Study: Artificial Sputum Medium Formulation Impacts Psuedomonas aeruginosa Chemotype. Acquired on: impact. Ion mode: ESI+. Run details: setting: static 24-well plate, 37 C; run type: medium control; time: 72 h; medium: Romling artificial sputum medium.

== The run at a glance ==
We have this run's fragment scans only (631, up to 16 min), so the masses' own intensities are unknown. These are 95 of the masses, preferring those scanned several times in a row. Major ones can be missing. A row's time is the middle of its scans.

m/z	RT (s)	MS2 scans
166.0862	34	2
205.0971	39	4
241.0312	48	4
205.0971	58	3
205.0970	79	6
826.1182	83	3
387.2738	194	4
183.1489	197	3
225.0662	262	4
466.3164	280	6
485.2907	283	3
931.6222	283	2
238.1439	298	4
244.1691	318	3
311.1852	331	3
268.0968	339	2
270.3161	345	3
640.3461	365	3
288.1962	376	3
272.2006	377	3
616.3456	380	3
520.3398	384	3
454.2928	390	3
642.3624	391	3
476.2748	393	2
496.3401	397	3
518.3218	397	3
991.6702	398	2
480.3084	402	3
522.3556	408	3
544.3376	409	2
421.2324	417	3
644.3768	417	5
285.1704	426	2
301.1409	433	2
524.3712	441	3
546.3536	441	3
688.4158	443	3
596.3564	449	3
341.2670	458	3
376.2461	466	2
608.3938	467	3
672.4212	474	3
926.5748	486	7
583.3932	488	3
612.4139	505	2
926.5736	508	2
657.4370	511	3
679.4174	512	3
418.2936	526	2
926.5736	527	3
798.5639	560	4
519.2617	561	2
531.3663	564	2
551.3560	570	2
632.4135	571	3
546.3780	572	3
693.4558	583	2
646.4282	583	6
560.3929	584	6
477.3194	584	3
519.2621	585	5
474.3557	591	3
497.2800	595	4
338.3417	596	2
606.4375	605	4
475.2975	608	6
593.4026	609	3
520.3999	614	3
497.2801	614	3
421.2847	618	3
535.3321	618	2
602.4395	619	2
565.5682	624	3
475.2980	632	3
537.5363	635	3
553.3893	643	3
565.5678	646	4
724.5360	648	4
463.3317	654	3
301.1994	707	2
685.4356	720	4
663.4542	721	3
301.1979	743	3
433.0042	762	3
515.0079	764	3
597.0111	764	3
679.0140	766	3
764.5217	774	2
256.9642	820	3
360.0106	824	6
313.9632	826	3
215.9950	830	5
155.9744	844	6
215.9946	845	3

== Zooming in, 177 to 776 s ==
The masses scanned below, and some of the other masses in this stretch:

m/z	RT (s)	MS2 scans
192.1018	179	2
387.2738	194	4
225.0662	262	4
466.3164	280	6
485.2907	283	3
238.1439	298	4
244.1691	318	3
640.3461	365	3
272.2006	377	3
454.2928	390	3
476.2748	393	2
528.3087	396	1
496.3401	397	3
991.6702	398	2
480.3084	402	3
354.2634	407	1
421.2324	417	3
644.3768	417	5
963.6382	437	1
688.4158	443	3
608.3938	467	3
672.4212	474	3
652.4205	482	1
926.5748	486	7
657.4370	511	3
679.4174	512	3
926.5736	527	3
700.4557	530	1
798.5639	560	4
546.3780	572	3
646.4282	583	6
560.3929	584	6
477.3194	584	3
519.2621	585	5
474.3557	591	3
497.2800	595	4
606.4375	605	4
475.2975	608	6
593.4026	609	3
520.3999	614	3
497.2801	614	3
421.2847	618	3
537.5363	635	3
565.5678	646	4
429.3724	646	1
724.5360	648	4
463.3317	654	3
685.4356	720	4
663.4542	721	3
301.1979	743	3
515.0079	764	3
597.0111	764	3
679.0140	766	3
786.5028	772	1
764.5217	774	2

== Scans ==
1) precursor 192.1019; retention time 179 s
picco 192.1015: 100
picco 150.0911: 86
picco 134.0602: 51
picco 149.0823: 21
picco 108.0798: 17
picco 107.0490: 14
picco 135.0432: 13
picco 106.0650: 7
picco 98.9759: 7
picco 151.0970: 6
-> The ion is C11H14NO2+. Likely class: Pyridines and derivatives.
Peak assignments: 192.1015 C11H14NO2+ precursor | 150.0911 C9H12NO+ | 134.0602 C8H8NO+ | 107.0490 C7H7O+ | 106.0650 C7H8N+

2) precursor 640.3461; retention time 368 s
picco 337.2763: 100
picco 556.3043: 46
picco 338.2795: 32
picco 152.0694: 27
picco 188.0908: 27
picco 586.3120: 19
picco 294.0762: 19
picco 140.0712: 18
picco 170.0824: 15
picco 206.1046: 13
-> Ion C29H55NO12P+, likely [M+H]+ of C29H54NO12P; structure open. Likely class: Glycerophospholipids.
Structure candidates for C29H54NO12P [M+H]+, most likely first: CCCCCC=CCC=CCCCCCCCC(=O)OCC(O)COP(=O)(O)OCCNCC1(O)OCC(O)C(O)C1O, p=0.44 | CCCCCC=CCC=CCCCCCCCC(=O)OC(CO)COP(=O)(O)OCCNCC1(O)OCC(O)C(O)C1O, p=0.27 | Hexosyl LPE 18:2, CCCCCC=CCC=CCCCCCCCC(=O)OC(CO)COP(=O)(O)OCCNC1OC(CO)C(O)C(O)C1O, p=0.06 | not listed, p=0.23
Peak assignments: 556.3043 C28H47NO8P+ | 294.0762 C17H12NO4+ | 170.0824 C8H12NO3+ | 140.0712 C7H10NO2+

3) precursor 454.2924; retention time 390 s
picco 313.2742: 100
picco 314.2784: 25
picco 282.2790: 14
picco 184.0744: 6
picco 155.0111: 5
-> The ion is C21H45NO7P+. Likely class: Glycerophospholipids.
Peak assignments: 313.2742 C19H37O3+ | 282.2790 C18H36NO+ | 184.0744 C5H15NO4P+ | 155.0111 C3H8O5P+

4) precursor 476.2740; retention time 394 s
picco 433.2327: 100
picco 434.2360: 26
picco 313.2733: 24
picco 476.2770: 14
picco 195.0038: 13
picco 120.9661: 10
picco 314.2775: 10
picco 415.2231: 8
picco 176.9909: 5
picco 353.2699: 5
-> Level 3: C21H44NO7P | [M+Na]+ | LPE 16:0 or isomer. Belongs to lysophosphatidylethanolamine.
Peak assignments: 476.2770 C21H44NNaO7P+ precursor | 433.2327 C19H39NaO7P+ | 415.2231 C19H37NaO6P+ | 313.2733 C19H37O3+ | 195.0038 C3H9NaO6P+

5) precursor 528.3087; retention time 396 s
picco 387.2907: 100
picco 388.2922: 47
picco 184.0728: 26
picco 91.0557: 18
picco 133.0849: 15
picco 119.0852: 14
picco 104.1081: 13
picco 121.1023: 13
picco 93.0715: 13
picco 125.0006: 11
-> The ion is C27H47NO7P+. Likely class: Glycerophospholipids.
Peak assignments: 387.2907 C25H39O3+ | 184.0728 C5H15NO4P+ | 125.0006 C2H6O4P+ | 121.1023 C9H13+ | 119.0852 C9H11+ | 104.1081 C5H14NO+

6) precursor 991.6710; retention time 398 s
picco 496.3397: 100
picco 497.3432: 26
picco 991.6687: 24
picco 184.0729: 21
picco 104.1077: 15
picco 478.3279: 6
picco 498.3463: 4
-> The ion is C48H101N2O14P2+. Likely class: Glycerophospholipids.
Peak assignments: 991.6687 C48H101N2O14P2+ precursor | 184.0729 C5H15NO4P+ | 104.1077 C5H14NO+

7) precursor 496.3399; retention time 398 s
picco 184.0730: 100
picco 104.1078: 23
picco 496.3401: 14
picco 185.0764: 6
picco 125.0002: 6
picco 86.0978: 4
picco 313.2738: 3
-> LPC 16:0, C24H50NO7P, [M+H]+; lysophosphatidylcholine by its class-specific fragments. Branching and the place of the chain on the backbone are not determined.
Peak assignments: 496.3401 C24H51NO7P+ precursor | 184.0730 C5H15NO4P+ | 125.0002 C2H6O4P+ | 104.1078 C5H14NO+

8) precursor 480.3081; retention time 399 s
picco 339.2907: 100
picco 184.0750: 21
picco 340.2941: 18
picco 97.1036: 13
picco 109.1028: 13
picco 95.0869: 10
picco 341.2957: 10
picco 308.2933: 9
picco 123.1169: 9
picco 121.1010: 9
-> The ion is C23H47NO7P+. Likely class: Glycerophospholipids.
Peak assignments: 339.2907 C21H39O3+ | 123.1169 C9H15+ | 121.1010 C9H13+

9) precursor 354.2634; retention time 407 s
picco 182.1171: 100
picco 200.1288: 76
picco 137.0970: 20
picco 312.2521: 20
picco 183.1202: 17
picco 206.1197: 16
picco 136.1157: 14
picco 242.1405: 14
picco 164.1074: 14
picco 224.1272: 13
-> The ion is C20H36NO4+.
Peak assignments: 200.1288 C10H18NO3+ | 182.1171 C10H16NO2+ | 164.1074 C10H14NO+ | 137.0970 C9H13O+

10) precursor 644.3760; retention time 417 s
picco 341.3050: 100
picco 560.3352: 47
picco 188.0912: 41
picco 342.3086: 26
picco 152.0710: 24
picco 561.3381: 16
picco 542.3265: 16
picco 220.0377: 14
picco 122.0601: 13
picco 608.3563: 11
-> Ion C29H59NO12P+, likely [M+H]+ of C29H58NO12P; structure open. Likely class: Glycerophospholipids.
Structure candidates for C29H58NO12P [M+H]+, most likely first: CCCCCCCCCCCCCCCCCC(=O)OCC(O)COP(=O)(O)OCCNCC1(O)OCC(O)C(O)C1O, p=0.32 | CCCCCCCCCCCCCCCCCC(=O)OC(CO)COP(=O)(O)OCCNCC1(O)OCC(O)C(O)C1O, p=0.17 | not listed, p=0.51
Peak assignments: 608.3563 C29H55NO10P+ | 560.3352 C28H51NO8P+ | 542.3265 C28H49NO7P+ | 341.3050 C21H41O3+ | 220.0377 C7H11NO5P+ | 188.0912 C8H14NO4+ | 152.0710 C8H10NO2+ | 122.0601 C7H8NO+

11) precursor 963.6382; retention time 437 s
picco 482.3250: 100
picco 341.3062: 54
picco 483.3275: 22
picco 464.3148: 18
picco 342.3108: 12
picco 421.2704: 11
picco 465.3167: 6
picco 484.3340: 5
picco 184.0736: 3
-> The ion is C46H97N2O14P2+. Likely class: Glycerophospholipids.
Peak assignments: 482.3250 C23H49NO7P+ | 464.3148 C23H47NO6P+ | 421.2704 C23H37N2O5+ | 341.3062 C21H41O3+

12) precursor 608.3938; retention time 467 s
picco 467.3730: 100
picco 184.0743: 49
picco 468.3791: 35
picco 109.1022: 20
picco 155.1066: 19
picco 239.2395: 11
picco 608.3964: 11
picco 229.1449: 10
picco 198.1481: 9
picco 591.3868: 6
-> The ion is C30H59NO9P+. Likely class: Glycerophospholipids.
Peak assignments: 608.3964 C30H59NO9P+ precursor | 467.3730 C28H51O5+ | 229.1449 C12H21O4+ | 184.0743 C5H15NO4P+ | 155.1066 C9H15O2+ | 109.1022 C8H13+

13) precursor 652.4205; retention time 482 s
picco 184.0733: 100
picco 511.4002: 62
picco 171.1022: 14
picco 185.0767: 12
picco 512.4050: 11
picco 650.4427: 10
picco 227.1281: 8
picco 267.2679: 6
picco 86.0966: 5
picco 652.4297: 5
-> The ion is C32H63NO10P+. Likely class: Glycerophospholipids.
Peak assignments: 511.4002 C30H55O6+ | 267.2679 C18H35O+ | 227.1281 C12H19O4+ | 184.0733 C5H15NO4P+ | 171.1022 C9H15O3+ | 86.0966 C5H12N+

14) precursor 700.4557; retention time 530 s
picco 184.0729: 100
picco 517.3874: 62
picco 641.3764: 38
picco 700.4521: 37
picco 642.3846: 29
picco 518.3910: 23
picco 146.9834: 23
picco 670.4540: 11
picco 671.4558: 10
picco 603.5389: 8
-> The ion is C35H68NNaO9P+. Likely class: Glycerophospholipids.
Peak assignments: 700.4521 C35H68NNaO9P+ precursor | 517.3874 C30H54NaO5+

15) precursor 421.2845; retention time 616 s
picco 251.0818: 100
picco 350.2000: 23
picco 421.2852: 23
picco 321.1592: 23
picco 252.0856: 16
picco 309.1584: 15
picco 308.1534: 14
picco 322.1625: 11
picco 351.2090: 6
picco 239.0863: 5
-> Ion C27H37N2O2+, likely [M+H]+ of C27H36N2O2; structure open. Likely class: Anthracenes.
Structure candidates for C27H36N2O2 [M+H]+, most likely first: 1-(2-ethylhexylamino)-4-(pentylamino)anthracene-9,10-dione, CCCCCNc1ccc(NCC(CC)CCCC)c2c1C(=O)c1ccccc1C2=O, p=0.10 | CCCCCCCCNc1ccc(NCCCCC)c2c1C(=O)c1ccccc1C2=O (in silico), p=0.09 | CCCCC(CC)CNc1ccc(NCCC(C)C)c2c1C(=O)c1ccccc1C2=O, p=0.09 | not listed, p=0.72
Peak assignments: 421.2852 C27H37N2O2+ precursor | 351.2090 C22H27N2O2+ | 350.2000 C22H26N2O2+• | 321.1592 C20H21N2O2+ | 308.1534 C19H20N2O2+• | 251.0818 C15H11N2O2+

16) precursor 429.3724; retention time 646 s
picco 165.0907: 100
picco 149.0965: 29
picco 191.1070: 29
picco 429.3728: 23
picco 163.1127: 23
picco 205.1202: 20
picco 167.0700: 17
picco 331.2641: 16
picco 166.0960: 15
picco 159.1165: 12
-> The ion is C29H49O2+.
Peak assignments: 429.3728 C29H49O2+ precursor | 331.2641 C22H35O2+ | 191.1070 C12H15O2+ | 165.0907 C10H13O2+ | 163.1127 C11H15O+ | 159.1165 C12H15+ | 149.0965 C10H13O+

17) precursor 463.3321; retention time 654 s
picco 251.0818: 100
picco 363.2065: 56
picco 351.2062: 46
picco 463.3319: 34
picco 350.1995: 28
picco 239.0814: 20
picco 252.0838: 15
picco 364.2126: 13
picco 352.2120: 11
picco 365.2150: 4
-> The ion is C30H43N2O2+. Likely class: Anthracenes.
Peak assignments: 363.2065 C23H27N2O2+ | 351.2062 C22H27N2O2+ | 350.1995 C22H26N2O2+• | 251.0818 C15H11N2O2+ | 239.0814 C14H11N2O2+

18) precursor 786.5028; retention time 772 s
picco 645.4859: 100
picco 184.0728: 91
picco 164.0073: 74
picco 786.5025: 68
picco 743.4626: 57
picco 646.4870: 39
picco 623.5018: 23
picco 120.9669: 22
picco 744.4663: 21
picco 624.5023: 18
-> The ion is C43H74NNaO8P+. Likely class: Glycerophospholipids.
Peak assignments: 786.5025 C43H74NNaO8P+ precursor | 743.4626 C41H69NaO8P+ | 645.4859 C41H66NaO4+

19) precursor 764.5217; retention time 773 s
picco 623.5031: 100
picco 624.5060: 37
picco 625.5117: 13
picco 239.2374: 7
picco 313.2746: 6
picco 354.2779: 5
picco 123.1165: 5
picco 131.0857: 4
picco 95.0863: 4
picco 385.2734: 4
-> Level 3: PE 38:6 | C43H74NO8P | [M+H]+. Sum composition; the individual chains are not resolved.
Peak assignments: 354.2779 C17H41NO4P+ | 313.2746 C19H37O3+ | 239.2374 C16H31O+ | 123.1165 C9H15+

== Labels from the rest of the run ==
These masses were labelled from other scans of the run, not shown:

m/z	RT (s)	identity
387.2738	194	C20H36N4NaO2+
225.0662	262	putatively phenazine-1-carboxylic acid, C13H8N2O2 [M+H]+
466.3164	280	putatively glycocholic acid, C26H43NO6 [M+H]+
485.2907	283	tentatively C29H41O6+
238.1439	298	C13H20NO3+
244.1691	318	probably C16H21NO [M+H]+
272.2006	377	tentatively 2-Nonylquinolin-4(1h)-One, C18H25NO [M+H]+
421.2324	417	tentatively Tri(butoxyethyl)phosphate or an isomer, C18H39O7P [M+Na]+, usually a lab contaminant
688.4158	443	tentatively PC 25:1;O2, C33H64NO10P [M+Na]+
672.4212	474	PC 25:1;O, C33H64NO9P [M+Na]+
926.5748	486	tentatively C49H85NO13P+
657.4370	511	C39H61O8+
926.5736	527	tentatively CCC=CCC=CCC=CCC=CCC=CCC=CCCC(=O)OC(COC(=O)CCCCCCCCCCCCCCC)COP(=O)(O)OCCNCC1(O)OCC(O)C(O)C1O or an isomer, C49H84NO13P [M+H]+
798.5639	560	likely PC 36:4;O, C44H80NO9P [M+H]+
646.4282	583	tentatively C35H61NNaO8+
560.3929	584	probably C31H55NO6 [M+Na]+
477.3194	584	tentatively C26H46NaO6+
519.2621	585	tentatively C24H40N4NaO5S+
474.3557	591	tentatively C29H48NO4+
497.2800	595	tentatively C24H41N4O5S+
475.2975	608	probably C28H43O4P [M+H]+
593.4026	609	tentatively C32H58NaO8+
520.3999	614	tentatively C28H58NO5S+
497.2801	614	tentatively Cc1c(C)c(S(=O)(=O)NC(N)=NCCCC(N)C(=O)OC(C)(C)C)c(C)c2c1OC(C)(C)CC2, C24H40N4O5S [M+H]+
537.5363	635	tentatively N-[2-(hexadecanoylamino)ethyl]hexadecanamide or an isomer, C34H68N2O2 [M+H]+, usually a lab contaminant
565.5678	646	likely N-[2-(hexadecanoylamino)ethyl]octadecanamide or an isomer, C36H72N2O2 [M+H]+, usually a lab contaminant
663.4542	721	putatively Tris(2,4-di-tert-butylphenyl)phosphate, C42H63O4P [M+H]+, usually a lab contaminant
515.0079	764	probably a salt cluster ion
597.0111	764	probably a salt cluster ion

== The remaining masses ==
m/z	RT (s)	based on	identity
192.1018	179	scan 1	C11H14NO2+
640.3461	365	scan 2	probably C29H54NO12P [M+H]+
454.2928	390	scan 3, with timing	probably [M+H]+ of the molecule that gives 476.2748 (tentatively LPE 16:0 or an isomer)
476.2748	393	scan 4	tentatively LPE 16:0 or an isomer, C21H44NO7P [M+Na]+
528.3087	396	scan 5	C27H47NO7P+
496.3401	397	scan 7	LPC 16:0, C24H50NO7P [M+H]+
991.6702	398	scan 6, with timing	probably [2M+H]+ of the molecule that gives 496.3401 (LPC 16:0)
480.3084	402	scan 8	C23H47NO7P+
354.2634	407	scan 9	C20H36NO4+
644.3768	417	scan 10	probably C29H58NO12P [M+H]+
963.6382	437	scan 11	C46H97N2O14P2+
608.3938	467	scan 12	C30H59NO9P+
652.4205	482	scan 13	C32H63NO10P+
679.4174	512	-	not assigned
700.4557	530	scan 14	C35H68NNaO9P+
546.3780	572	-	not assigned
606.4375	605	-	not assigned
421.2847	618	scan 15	probably C27H36N2O2 [M+H]+
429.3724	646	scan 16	C29H49O2+
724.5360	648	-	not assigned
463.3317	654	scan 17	C30H43N2O2+
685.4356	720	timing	probably [M+Na]+ of the molecule that gives 663.4542 (putatively Tris(2,4-di-tert-butylphenyl)phosphate), usually a lab contaminant
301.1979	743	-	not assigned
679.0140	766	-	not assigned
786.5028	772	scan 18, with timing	probably [M+Na]+ of the molecule that gives 764.5217 (PE 38:6)
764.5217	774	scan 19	PE 38:6, C43H74NO8P [M+H]+

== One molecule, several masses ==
- At 393 s, 2 masses probably come from one molecule, tentatively LPE 16:0 or an isomer (C21H44NO7P): 476.2748 [M+Na]+ and 454.2928 [M+H]+.
- At 397 s, 2 masses probably come from one molecule, LPC 16:0 (C24H50NO7P): 496.3401 [M+H]+ and 991.6702 [2M+H]+.
- At 721 s, 2 masses probably come from one molecule, putatively Tris(2,4-di-tert-butylphenyl)phosphate (C42H63O4P), usually a lab contaminant: 663.4542 [M+H]+ and 685.4356 [M+Na]+.
- At 774 s, 2 masses probably come from one molecule, PE 38:6 (C43H74NO8P): 764.5217 [M+H]+ and 786.5028 [M+Na]+.